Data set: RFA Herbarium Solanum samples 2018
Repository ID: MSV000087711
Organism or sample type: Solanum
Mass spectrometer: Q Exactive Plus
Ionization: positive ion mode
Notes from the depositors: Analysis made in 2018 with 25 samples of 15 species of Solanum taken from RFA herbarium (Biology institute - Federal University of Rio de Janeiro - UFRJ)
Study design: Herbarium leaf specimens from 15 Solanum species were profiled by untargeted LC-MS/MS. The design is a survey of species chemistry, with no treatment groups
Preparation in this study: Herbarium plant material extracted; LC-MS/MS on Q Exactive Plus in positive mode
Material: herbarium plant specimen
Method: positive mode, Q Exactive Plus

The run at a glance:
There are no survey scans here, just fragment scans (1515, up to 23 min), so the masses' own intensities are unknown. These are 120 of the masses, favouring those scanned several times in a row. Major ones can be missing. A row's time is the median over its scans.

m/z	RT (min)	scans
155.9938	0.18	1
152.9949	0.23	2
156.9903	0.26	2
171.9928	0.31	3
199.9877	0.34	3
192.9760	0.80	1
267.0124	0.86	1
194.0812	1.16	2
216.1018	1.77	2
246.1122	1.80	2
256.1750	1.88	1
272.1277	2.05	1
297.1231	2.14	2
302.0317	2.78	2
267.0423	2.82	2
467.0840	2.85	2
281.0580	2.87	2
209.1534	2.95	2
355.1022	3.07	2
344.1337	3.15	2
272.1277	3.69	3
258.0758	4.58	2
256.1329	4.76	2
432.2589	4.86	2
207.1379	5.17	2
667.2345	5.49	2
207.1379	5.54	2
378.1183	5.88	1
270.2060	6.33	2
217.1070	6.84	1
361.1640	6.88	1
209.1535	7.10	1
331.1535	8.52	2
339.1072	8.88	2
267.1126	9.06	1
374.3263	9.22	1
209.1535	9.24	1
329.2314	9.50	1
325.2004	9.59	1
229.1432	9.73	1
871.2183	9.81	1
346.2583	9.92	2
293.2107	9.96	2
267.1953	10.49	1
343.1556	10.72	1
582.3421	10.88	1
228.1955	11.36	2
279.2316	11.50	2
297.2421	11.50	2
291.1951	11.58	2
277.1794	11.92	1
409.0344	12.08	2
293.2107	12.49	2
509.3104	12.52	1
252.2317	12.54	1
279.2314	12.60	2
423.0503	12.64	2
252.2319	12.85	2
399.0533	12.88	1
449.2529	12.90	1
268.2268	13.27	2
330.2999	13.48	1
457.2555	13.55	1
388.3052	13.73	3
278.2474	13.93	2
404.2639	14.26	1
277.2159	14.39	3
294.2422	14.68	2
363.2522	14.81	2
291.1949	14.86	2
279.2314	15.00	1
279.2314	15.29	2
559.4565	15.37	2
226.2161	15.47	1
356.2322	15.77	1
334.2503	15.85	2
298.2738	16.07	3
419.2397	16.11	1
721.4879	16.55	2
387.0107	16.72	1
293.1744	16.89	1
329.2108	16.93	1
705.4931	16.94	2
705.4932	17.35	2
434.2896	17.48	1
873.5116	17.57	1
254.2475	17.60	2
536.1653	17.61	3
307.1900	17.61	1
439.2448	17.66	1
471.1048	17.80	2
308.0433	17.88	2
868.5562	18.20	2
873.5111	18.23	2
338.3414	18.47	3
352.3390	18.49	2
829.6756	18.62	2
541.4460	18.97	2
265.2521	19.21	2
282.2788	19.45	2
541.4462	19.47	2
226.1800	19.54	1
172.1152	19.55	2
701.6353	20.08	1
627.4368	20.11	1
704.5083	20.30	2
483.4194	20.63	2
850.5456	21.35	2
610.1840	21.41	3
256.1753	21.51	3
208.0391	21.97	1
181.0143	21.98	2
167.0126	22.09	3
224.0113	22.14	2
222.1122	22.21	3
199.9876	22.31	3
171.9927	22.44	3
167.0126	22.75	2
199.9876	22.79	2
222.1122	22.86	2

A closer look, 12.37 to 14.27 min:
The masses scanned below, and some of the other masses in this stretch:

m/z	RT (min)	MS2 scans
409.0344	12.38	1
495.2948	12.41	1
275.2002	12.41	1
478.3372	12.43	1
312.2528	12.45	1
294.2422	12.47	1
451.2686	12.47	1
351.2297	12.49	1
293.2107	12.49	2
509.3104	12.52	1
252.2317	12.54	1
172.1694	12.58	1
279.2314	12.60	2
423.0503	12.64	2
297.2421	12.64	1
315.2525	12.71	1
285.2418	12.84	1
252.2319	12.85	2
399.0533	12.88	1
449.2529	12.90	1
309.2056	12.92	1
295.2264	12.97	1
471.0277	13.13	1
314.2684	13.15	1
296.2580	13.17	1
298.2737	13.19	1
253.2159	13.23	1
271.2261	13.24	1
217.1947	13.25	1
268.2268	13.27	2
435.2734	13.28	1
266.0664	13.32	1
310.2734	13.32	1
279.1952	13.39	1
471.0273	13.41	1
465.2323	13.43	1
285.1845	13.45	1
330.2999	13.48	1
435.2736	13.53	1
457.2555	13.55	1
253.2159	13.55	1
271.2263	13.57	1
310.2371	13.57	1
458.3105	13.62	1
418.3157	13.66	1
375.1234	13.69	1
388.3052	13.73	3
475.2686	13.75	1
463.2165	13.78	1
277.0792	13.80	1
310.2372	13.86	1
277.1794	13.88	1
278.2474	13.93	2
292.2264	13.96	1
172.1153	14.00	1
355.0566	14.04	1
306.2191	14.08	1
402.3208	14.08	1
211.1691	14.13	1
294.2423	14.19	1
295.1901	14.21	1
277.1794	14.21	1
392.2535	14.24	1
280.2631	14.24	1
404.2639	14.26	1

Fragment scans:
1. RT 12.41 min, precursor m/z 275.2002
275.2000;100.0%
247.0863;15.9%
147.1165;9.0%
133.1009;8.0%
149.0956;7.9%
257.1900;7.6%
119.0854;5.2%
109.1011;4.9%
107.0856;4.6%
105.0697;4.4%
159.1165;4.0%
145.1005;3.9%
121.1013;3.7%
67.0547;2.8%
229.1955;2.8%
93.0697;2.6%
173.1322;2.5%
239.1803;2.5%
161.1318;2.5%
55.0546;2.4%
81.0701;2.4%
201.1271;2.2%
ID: Ion formula C18H27O2+; adduct and structure open. Confidence 1.00.
Annotated peaks: 55.0546: C4H7+; 67.0547: C5H7+; 81.0701: C6H9+; 93.0697: C7H9+; 105.0697: C8H9+; 107.0856: C8H11+; 109.1011: C8H13+; 119.0854: C9H11+; 121.1013: C9H13+; 133.1009: C10H13+; 145.1005: C11H13+; 147.1165: C11H15+; 149.0956: C10H13O+; 159.1165: C12H15+; 161.1318: C12H17+; 173.1322: C13H17+; 201.1271: C14H17O+; 229.1955: C17H25+; 239.1803: C18H23+; 257.1900: C18H25O+; 275.2000: precursor

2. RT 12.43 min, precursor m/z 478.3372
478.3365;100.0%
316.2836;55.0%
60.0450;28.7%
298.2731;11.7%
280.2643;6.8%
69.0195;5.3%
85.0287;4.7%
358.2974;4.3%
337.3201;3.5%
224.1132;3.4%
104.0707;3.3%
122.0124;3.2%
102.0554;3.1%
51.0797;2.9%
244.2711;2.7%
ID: A weak lead: HexCer 18:0;O2, C24H47NO8, [M+H]+. Confidence 0.61.
Annotated peaks: 60.0450: C2H6NO+; 85.0287: C4H5O2+; 102.0554: C4H8NO2+; 104.0707: C4H10NO2+; 224.1132: C8H18NO6+; 298.2731: C18H36NO2+; 316.2836: C18H38NO3+; 478.3365: precursor

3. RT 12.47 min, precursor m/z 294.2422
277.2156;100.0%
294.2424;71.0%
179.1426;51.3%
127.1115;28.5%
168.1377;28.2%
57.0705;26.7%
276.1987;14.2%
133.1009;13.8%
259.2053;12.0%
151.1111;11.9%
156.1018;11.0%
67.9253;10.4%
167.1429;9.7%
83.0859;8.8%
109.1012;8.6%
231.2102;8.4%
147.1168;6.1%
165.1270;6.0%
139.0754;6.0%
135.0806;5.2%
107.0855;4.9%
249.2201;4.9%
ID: Ion formula C18H32NO2+; adduct and structure open. Confidence 0.99.
Annotated peaks: 57.0705: C4H9+; 83.0859: C6H11+; 107.0855: C8H11+; 109.1012: C8H13+; 127.1115: C8H15O+; 133.1009: C10H13+; 135.0806: C9H11O+; 139.0754: C8H11O2+; 147.1168: C11H15+; 151.1111: C10H15O+; 156.1018: C8H14NO2+; 165.1270: C11H17O+; 167.1429: C11H19O+; 168.1377: C10H18NO+; 179.1426: C12H19O+; 231.2102: C17H27+; 259.2053: C18H27O+; 277.2156: C18H29O2+; 294.2424: precursor

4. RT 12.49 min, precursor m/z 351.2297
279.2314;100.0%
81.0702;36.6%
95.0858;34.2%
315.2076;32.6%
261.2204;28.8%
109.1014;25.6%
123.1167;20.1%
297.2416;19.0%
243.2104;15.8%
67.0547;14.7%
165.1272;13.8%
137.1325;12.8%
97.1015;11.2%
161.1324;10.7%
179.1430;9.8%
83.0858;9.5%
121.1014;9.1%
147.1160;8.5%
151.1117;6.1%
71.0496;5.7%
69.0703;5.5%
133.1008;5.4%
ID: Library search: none. Formula: undetermined. Fragments with one fitting formula: 165.1272 C11H17O+, 161.1324 C12H17+, 151.1117 C10H15O+, 137.1325 C10H17+, 133.1008 C10H13+, 123.1167 C9H15+, 121.1014 C9H13+, 109.1014 C8H13+, 97.1015 C7H13+, 95.0858 C7H11+, 83.0858 C6H11+, 81.0702 C6H9+, 69.0703 C5H9+, 67.0547 C5H7+.

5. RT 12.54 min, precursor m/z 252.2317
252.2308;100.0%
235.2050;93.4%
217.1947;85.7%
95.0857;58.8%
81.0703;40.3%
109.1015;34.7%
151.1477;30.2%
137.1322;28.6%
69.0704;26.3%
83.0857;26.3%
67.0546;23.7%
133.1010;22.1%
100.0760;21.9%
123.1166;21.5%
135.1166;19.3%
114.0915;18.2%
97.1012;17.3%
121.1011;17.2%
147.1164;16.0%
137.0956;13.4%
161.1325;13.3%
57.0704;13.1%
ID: Likely formula C16H29NO ([M+H]+, ion C16H30NO+). Confidence 0.81.
Annotated peaks: 57.0704: C4H9+; 67.0546: C5H7+; 69.0704: C5H9+; 81.0703: C6H9+; 83.0857: C6H11+; 95.0857: C7H11+; 97.1012: C7H13+; 100.0760: C5H10NO+; 109.1015: C8H13+; 114.0915: C6H12NO+; 121.1011: C9H13+; 123.1166: C9H15+; 133.1010: C10H13+; 135.1166: C10H15+; 137.0956: C9H13O+; 137.1322: C10H17+; 151.1477: C11H19+; 217.1947: C16H25+; 235.2050: C16H27O+; 252.2308: precursor

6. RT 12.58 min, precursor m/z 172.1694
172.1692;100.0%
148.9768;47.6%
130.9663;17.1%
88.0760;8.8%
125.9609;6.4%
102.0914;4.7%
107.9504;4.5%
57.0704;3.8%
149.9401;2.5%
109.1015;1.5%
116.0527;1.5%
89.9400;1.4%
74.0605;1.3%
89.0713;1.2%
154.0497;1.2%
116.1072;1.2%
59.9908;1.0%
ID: Likely formula C10H21NO ([M+H]+, ion C10H22NO+).

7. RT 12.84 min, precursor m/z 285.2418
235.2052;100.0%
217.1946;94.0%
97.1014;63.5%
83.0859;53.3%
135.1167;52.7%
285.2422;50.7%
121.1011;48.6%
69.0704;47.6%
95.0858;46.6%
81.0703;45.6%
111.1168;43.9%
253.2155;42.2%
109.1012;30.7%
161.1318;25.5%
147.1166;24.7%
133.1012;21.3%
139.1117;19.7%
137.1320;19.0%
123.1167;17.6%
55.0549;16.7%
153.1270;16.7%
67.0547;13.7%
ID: Ion formula C17H33O3+; adduct and structure open. Confidence 1.00.
Annotated peaks: 55.0549: C4H7+; 67.0547: C5H7+; 69.0704: C5H9+; 81.0703: C6H9+; 83.0859: C6H11+; 95.0858: C7H11+; 97.1014: C7H13+; 109.1012: C8H13+; 111.1168: C8H15+; 121.1011: C9H13+; 123.1167: C9H15+; 133.1012: C10H13+; 135.1167: C10H15+; 137.1320: C10H17+; 139.1117: C9H15O+; 147.1166: C11H15+; 153.1270: C10H17O+; 217.1946: C16H25+; 235.2052: C16H27O+; 253.2155: C16H29O2+; 285.2422: precursor

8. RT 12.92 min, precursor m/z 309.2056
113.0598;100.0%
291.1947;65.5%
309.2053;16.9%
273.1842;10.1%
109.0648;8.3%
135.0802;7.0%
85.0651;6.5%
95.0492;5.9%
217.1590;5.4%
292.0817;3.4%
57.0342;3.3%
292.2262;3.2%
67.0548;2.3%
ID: Ion formula C18H29O4+; adduct and structure open. Confidence 0.97.
Candidates for C18H28O4 [M+H]+, with the chance of each: 9-L1-PhytoP (LMFA02030005), CCC1=C(C=CC(O)CCCCCCCC(=O)O)CCC1=O, p=0.11; other, p=0.89
Annotated peaks: 85.0651: C5H9O+; 95.0492: C6H7O+; 109.0648: C7H9O+; 113.0598: C6H9O2+; 135.0802: C9H11O+; 217.1590: C15H21O+; 273.1842: C18H25O2+; 291.1947: C18H27O3+; 309.2053: precursor

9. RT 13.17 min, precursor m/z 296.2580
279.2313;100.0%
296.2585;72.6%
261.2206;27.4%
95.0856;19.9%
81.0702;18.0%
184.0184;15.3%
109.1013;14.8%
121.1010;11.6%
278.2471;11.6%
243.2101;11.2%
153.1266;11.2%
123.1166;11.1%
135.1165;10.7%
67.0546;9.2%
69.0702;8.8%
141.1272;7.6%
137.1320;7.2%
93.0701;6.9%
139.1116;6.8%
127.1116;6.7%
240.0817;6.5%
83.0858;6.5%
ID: Ion formula C18H34NO2+; adduct and structure open. Confidence 1.00.
Annotated peaks: 67.0546: C5H7+; 69.0702: C5H9+; 81.0702: C6H9+; 83.0858: C6H11+; 93.0701: C7H9+; 95.0856: C7H11+; 109.1013: C8H13+; 121.1010: C9H13+; 123.1166: C9H15+; 127.1116: C8H15O+; 135.1165: C10H15+; 137.1320: C10H17+; 139.1116: C9H15O+; 141.1272: C9H17O+; 153.1266: C10H17O+; 243.2101: C18H27+; 261.2206: C18H29O+; 278.2471: C18H32NO+; 279.2313: C18H31O2+; 296.2585: precursor

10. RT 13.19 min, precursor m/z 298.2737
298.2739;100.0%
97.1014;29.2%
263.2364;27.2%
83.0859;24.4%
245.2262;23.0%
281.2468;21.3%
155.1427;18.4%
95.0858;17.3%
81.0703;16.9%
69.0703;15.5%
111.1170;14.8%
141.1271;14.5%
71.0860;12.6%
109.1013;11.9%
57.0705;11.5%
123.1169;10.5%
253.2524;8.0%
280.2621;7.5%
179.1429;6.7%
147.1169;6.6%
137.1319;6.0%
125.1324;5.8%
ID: Ion formula C18H36NO2+; adduct and structure open. Confidence 1.00.
Annotated peaks: 57.0705: C4H9+; 69.0703: C5H9+; 71.0860: C5H11+; 81.0703: C6H9+; 83.0859: C6H11+; 95.0858: C7H11+; 97.1014: C7H13+; 109.1013: C8H13+; 111.1170: C8H15+; 123.1169: C9H15+; 125.1324: C9H17+; 137.1319: C10H17+; 141.1271: C9H17O+; 147.1169: C11H15+; 155.1427: C10H19O+; 245.2262: C18H29+; 253.2524: C17H33O+; 263.2364: C18H31O+; 281.2468: C18H33O2+; 298.2739: precursor

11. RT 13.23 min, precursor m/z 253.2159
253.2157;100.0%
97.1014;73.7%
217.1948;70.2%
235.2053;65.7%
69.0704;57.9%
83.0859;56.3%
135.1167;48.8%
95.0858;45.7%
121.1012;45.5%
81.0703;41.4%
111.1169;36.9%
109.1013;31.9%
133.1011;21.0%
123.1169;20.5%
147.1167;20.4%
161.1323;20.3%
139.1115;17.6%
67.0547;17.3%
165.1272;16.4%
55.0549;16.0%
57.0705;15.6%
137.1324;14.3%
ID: Ion formula C16H29O2+; adduct and structure open. Confidence 1.00. Likely class: Fatty Acyls.
Annotated peaks: 55.0549: C4H7+; 57.0705: C4H9+; 67.0547: C5H7+; 69.0704: C5H9+; 81.0703: C6H9+; 83.0859: C6H11+; 95.0858: C7H11+; 97.1014: C7H13+; 109.1013: C8H13+; 111.1169: C8H15+; 121.1012: C9H13+; 123.1169: C9H15+; 133.1011: C10H13+; 135.1167: C10H15+; 137.1324: C10H17+; 139.1115: C9H15O+; 165.1272: C11H17O+; 217.1948: C16H25+; 235.2053: C16H27O+; 253.2157: precursor

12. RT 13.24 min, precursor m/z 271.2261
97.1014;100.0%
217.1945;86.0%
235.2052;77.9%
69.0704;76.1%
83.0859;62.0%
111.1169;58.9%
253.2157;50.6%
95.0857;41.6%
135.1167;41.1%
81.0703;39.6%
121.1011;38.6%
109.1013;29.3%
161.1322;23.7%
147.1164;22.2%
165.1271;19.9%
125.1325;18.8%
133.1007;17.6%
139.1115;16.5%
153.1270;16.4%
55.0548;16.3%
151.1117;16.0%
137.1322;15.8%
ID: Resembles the [M+H]+ spectrum of 16-hydroxypalmitic acid (O=C(O)CCCCCCCCCCCCCCCO, m/z 273.2424); the precursor differs by -H2. That gives C16H30O3 ([M+H]+). Likely change: two fewer hydrogens (one more ring or double bond). Treat the relationship as a lead only.
Annotated peaks: 55.0548: C4H7+; 69.0704: C5H9+; 81.0703: C6H9+; 83.0859: C6H11+; 95.0857: C7H11+; 97.1014: C7H13+; 109.1013: C8H13+; 111.1169: C8H15+; 121.1011: C9H13+; 125.1325: C9H17+; 133.1007: C10H13+; 135.1167: C10H15+; 137.1322: C10H17+; 139.1115: C9H15O+; 147.1164: C11H15+; 153.1270: C10H17O+; 217.1945: C16H25+; 235.2052: C16H27O+; 253.2157: C16H29O2+

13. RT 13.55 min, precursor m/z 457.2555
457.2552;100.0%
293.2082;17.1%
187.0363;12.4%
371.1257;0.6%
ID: Likely formula C25H38O6 ([M+Na]+, ion C25H38NaO6+). Confidence 0.77.
Annotated peaks: 187.0363: C9H8NaO3+; 293.2082: C16H30NaO3+; 457.2552: precursor

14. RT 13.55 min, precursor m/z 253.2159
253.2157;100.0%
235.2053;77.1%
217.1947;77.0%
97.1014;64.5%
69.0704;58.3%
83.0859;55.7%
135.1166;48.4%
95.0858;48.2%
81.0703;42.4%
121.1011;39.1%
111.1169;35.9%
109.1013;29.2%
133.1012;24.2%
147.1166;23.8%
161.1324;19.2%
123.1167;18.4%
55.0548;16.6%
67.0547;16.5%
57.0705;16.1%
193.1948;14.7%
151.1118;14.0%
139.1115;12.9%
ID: Ion formula C16H29O2+; adduct and structure open. Confidence 1.00. Likely class: Fatty Acyls.
Annotated peaks: 55.0548: C4H7+; 57.0705: C4H9+; 67.0547: C5H7+; 69.0704: C5H9+; 81.0703: C6H9+; 83.0859: C6H11+; 95.0858: C7H11+; 97.1014: C7H13+; 109.1013: C8H13+; 111.1169: C8H15+; 121.1011: C9H13+; 123.1167: C9H15+; 133.1012: C10H13+; 135.1166: C10H15+; 139.1115: C9H15O+; 151.1118: C10H15O+; 193.1948: C14H25+; 217.1947: C16H25+; 235.2053: C16H27O+; 253.2157: precursor

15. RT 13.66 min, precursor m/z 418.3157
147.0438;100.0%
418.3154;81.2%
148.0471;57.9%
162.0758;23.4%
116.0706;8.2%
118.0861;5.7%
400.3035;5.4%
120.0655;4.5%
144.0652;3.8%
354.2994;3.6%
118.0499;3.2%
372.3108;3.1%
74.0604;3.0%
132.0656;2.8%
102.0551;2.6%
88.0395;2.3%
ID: Likely formula C22H43NO6 ([M+H]+, ion C22H44NO6+). Confidence 0.71.
Annotated peaks: 116.0706: C5H10NO2+; 118.0861: C5H12NO2+; 120.0655: C4H10NO3+; 147.0438: C9H7O2+; 162.0758: C6H12NO4+; 418.3154: precursor

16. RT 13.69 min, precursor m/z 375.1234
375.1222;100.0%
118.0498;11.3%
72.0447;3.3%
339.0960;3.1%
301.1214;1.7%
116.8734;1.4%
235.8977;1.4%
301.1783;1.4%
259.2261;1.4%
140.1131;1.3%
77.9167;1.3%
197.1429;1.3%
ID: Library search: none. Formula: undetermined. Fragments with one fitting formula: 118.0498 C4H8NO3+, 72.0447 C3H6NO+.

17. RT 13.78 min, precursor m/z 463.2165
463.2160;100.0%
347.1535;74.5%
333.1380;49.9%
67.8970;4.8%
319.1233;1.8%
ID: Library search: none. Ranked ion formulas (unconfirmed): C34H27N2+ 0.65. Under C34H27N2+: fragment formulas: 347.1535 C25H19N2+, 333.1380 C24H17N2+.

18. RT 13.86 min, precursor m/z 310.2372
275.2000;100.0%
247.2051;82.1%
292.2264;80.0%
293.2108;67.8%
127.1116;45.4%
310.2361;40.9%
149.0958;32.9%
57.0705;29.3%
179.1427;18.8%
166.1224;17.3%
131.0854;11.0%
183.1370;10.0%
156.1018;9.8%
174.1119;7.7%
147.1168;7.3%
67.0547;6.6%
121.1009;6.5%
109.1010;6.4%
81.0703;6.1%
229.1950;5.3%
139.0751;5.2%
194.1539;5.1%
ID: Ion formula C18H32NO3+; adduct and structure open. Confidence 0.96.
Annotated peaks: 57.0705: C4H9+; 67.0547: C5H7+; 81.0703: C6H9+; 109.1010: C8H13+; 121.1009: C9H13+; 127.1116: C8H15O+; 131.0854: C10H11+; 139.0751: C8H11O2+; 147.1168: C11H15+; 149.0958: C10H13O+; 156.1018: C8H14NO2+; 166.1224: C10H16NO+; 174.1119: C8H16NO3+; 179.1427: C12H19O+; 183.1370: C11H19O2+; 194.1539: C12H20NO+; 229.1950: C17H25+; 247.2051: C17H27O+; 275.2000: C18H27O2+; 292.2264: C18H30NO2+; 293.2108: C18H29O3+; 310.2361: precursor

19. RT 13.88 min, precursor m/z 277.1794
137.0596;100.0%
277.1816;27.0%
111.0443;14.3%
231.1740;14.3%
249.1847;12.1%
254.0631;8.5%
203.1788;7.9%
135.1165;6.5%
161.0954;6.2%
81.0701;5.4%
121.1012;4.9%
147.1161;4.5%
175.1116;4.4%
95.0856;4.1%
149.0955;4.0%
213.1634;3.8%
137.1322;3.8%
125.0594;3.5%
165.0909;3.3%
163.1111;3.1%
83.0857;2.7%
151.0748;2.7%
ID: Ion formula C17H25O3+; adduct and structure open. Confidence 1.00.
Annotated peaks: 81.0701: C6H9+; 95.0856: C7H11+; 111.0443: C6H7O2+; 121.1012: C9H13+; 135.1165: C10H15+; 137.0596: C8H9O2+; 147.1161: C11H15+; 149.0955: C10H13O+; 161.0954: C11H13O+; 175.1116: C12H15O+; 203.1788: C15H23+; 231.1740: C16H23O+; 249.1847: C16H25O2+; 277.1816: precursor

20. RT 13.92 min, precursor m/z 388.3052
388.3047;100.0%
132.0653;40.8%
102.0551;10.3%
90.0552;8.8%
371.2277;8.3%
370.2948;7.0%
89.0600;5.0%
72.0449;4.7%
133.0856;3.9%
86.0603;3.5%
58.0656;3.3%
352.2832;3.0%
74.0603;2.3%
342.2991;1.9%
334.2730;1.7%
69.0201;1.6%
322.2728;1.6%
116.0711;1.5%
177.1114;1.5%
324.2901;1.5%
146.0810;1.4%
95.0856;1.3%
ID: Ion formula C21H42NO5+; adduct and structure open. Confidence 0.96.
Annotated peaks: 58.0656: C3H8N+; 72.0449: C3H6NO+; 74.0603: C3H8NO+; 86.0603: C4H8NO+; 90.0552: C3H8NO2+; 102.0551: C4H8NO2+; 132.0653: C5H10NO3+; 334.2730: C21H36NO2+; 342.2991: C20H40NO3+; 370.2948: C21H40NO4+; 388.3047: precursor

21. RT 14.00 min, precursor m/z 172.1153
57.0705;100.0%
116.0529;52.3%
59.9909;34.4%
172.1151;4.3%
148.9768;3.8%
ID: Likely formula C9H17NS ([M+H]+, ion C9H18NS+). Confidence 0.95.
Candidates for C9H17NS [M+H]+, with the chance of each: 1-isothiocyanato-2,4,4-trimethylpentane, CC(CN=C=S)CC(C)(C)C, p=0.14; CC(C)CCCCCN=C=S (in silico), p=0.07; 1-isothiocyanatooctane, CCCCCCCCN=C=S, p=0.05; other, p=0.74
Annotated peaks: 57.0705: C4H9+; 59.9909: CH2NS+; 116.0529: C5H10NS+; 172.1151: precursor

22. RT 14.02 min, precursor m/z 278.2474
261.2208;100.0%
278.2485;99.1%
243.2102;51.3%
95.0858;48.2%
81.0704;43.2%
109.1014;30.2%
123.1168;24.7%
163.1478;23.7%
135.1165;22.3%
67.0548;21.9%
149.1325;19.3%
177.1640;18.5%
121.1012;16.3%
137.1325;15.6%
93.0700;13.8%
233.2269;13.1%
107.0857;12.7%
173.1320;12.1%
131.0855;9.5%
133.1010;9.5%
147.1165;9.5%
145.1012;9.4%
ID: Ion formula C18H32NO+; adduct and structure open. Confidence 0.96.
Annotated peaks: 67.0548: C5H7+; 81.0704: C6H9+; 93.0700: C7H9+; 95.0858: C7H11+; 107.0857: C8H11+; 109.1014: C8H13+; 121.1012: C9H13+; 123.1168: C9H15+; 131.0855: C10H11+; 133.1010: C10H13+; 135.1165: C10H15+; 137.1325: C10H17+; 145.1012: C11H13+; 147.1165: C11H15+; 149.1325: C11H17+; 163.1478: C12H19+; 177.1640: C13H21+; 233.2269: C17H29+; 243.2102: C18H27+; 261.2208: C18H29O+; 278.2485: precursor

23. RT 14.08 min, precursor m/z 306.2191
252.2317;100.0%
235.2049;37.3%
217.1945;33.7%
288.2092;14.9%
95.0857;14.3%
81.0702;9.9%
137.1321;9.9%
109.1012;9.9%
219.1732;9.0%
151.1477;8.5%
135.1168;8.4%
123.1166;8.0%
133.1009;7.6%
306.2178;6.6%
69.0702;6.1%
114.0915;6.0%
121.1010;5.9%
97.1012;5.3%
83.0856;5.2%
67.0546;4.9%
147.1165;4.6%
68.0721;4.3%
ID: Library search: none. Formula: undetermined. Mass differences fit H2O to 288.2092. Fragments with one fitting formula: 151.1477 C11H19+, 137.1321 C10H17+, 135.1168 C10H15+, 133.1009 C10H13+, 123.1166 C9H15+, 121.1010 C9H13+, 114.0915 C6H12NO+, 109.1012 C8H13+, 97.1012 C7H13+, 95.0857 C7H11+, 83.0856 C6H11+, 81.0702 C6H9+, 69.0702 C5H9+.

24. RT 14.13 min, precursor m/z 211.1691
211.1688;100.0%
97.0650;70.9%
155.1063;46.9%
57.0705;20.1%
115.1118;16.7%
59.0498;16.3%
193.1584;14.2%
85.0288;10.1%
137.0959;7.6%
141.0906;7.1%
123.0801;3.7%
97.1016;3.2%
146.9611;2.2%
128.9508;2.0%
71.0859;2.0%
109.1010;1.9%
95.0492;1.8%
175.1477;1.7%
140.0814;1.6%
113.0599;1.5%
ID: Ion formula C13H23O2+; adduct and structure open. Confidence 0.99.
Annotated peaks: 57.0705: C4H9+; 59.0498: C3H7O+; 85.0288: C4H5O2+; 97.0650: C6H9O+; 97.1016: C7H13+; 115.1118: C7H15O+; 123.0801: C8H11O+; 137.0959: C9H13O+; 141.0906: C8H13O2+; 155.1063: C9H15O2+; 193.1584: C13H21O+; 211.1688: precursor

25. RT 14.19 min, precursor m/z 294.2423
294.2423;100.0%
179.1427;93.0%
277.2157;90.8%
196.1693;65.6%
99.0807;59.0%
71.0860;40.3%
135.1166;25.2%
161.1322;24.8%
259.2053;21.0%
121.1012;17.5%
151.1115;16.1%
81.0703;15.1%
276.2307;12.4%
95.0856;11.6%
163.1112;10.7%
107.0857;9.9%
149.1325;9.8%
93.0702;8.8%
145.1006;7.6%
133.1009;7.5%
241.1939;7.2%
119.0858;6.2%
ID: Ion formula C18H32NO2+; adduct and structure open. Confidence 0.99.
Annotated peaks: 71.0860: C5H11+; 81.0703: C6H9+; 93.0702: C7H9+; 95.0856: C7H11+; 99.0807: C6H11O+; 107.0857: C8H11+; 119.0858: C9H11+; 121.1012: C9H13+; 133.1009: C10H13+; 135.1166: C10H15+; 145.1006: C11H13+; 149.1325: C11H17+; 151.1115: C10H15O+; 161.1322: C12H17+; 163.1112: C11H15O+; 179.1427: C12H19O+; 196.1693: C12H22NO+; 259.2053: C18H27O+; 277.2157: C18H29O2+; 294.2423: precursor

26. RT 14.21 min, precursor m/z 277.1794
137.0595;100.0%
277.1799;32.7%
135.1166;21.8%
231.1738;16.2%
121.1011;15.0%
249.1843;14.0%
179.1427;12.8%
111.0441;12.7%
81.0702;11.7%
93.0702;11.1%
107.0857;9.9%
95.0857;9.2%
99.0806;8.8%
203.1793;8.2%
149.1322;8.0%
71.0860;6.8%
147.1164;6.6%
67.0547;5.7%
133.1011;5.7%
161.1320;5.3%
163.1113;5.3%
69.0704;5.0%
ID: Ion formula C17H25O3+; adduct and structure open. Confidence 1.00.
Annotated peaks: 67.0547: C5H7+; 69.0704: C5H9+; 71.0860: C5H11+; 81.0702: C6H9+; 93.0702: C7H9+; 95.0857: C7H11+; 99.0806: C6H11O+; 107.0857: C8H11+; 111.0441: C6H7O2+; 121.1011: C9H13+; 133.1011: C10H13+; 135.1166: C10H15+; 137.0595: C8H9O2+; 147.1164: C11H15+; 149.1322: C11H17+; 161.1320: C12H17+; 163.1113: C11H15O+; 179.1427: C12H19O+; 203.1793: C15H23+; 231.1738: C16H23O+; 249.1843: C16H25O2+; 277.1799: precursor

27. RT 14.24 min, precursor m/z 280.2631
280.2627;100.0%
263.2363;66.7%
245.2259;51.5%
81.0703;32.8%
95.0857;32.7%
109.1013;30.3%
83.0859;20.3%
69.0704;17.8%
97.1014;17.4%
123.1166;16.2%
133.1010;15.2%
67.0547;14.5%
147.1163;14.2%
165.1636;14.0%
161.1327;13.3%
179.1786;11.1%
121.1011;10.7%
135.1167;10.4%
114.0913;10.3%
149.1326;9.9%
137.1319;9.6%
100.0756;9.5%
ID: Ion formula C18H34NO+; adduct and structure open. Confidence 1.00.
Annotated peaks: 67.0547: C5H7+; 69.0704: C5H9+; 81.0703: C6H9+; 83.0859: C6H11+; 95.0857: C7H11+; 97.1014: C7H13+; 100.0756: C5H10NO+; 109.1013: C8H13+; 114.0913: C6H12NO+; 121.1011: C9H13+; 123.1166: C9H15+; 133.1010: C10H13+; 135.1167: C10H15+; 137.1319: C10H17+; 147.1163: C11H15+; 149.1326: C11H17+; 165.1636: C12H21+; 179.1786: C13H23+; 245.2259: C18H29+; 263.2363: C18H31O+; 280.2627: precursor

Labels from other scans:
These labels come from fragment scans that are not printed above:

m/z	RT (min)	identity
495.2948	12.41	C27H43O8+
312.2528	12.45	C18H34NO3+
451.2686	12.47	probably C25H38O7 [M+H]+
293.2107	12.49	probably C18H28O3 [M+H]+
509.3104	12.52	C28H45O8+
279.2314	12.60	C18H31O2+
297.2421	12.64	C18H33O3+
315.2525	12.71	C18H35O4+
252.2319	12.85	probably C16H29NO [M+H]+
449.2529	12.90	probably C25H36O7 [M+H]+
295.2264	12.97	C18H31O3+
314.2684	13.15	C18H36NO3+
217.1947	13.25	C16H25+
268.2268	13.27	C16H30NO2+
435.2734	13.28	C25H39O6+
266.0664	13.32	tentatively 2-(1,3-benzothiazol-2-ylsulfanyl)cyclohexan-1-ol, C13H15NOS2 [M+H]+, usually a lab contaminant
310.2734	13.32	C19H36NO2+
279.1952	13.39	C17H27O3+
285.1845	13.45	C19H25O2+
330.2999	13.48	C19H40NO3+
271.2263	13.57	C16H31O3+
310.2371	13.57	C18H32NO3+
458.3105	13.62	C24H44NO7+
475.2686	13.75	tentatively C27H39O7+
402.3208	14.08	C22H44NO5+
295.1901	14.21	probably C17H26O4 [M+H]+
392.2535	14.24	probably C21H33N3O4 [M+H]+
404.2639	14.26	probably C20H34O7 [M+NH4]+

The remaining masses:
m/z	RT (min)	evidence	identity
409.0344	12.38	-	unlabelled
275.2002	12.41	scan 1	C18H27O2+
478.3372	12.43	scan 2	tentatively HexCer 18:0;O2, C24H47NO8 [M+H]+
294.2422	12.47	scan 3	C18H32NO2+
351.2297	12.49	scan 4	unlabelled
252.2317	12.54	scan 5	probably C16H29NO [M+H]+
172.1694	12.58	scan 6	probably C10H21NO [M+H]+
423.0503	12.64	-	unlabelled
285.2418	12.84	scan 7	C17H33O3+
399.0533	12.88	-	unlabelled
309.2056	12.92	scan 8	C18H29O4+
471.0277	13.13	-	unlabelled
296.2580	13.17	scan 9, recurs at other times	C18H34NO2+ (perhaps background, or a peak's tail)
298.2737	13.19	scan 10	C18H36NO2+
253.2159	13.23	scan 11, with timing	probably [M+H-H2O]+ of the molecule that gives 271.2261 (C16H30O3)
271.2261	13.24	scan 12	probably C16H30O3 [M+H]+
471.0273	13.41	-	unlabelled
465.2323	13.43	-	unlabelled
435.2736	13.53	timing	probably [M+H]+ of the molecule that gives 457.2555 (C25H38O6)
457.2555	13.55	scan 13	probably C25H38O6 [M+Na]+
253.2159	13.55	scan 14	C16H29O2+
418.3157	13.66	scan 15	probably C22H43NO6 [M+H]+
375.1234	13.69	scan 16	unlabelled
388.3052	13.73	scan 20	C21H42NO5+
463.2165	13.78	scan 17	unlabelled
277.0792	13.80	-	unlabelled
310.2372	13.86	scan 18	C18H32NO3+
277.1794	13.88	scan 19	C17H25O3+
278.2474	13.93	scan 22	C18H32NO+
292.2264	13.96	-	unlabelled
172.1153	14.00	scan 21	probably C9H17NS [M+H]+
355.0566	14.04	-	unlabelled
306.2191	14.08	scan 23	unlabelled
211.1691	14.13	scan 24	C13H23O2+
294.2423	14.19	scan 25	C18H32NO2+
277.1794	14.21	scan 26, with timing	probably [M+H-H2O]+ of the molecule that gives 295.1901 (C17H26O4)
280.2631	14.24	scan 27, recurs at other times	C18H34NO+ (perhaps background, or a peak's tail)

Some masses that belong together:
- At 13.24 min, 2 masses probably come from one molecule, C16H30O3: 271.2261 [M+H]+ and 253.2159 [M+H-H2O]+.
- At 13.55 min, 2 masses probably come from one molecule, C25H38O6: 457.2555 [M+Na]+ and 435.2736 [M+H]+.
- At 14.21 min, 2 masses probably come from one molecule, C17H26O4: 295.1901 [M+H]+ and 277.1794 [M+H-H2O]+.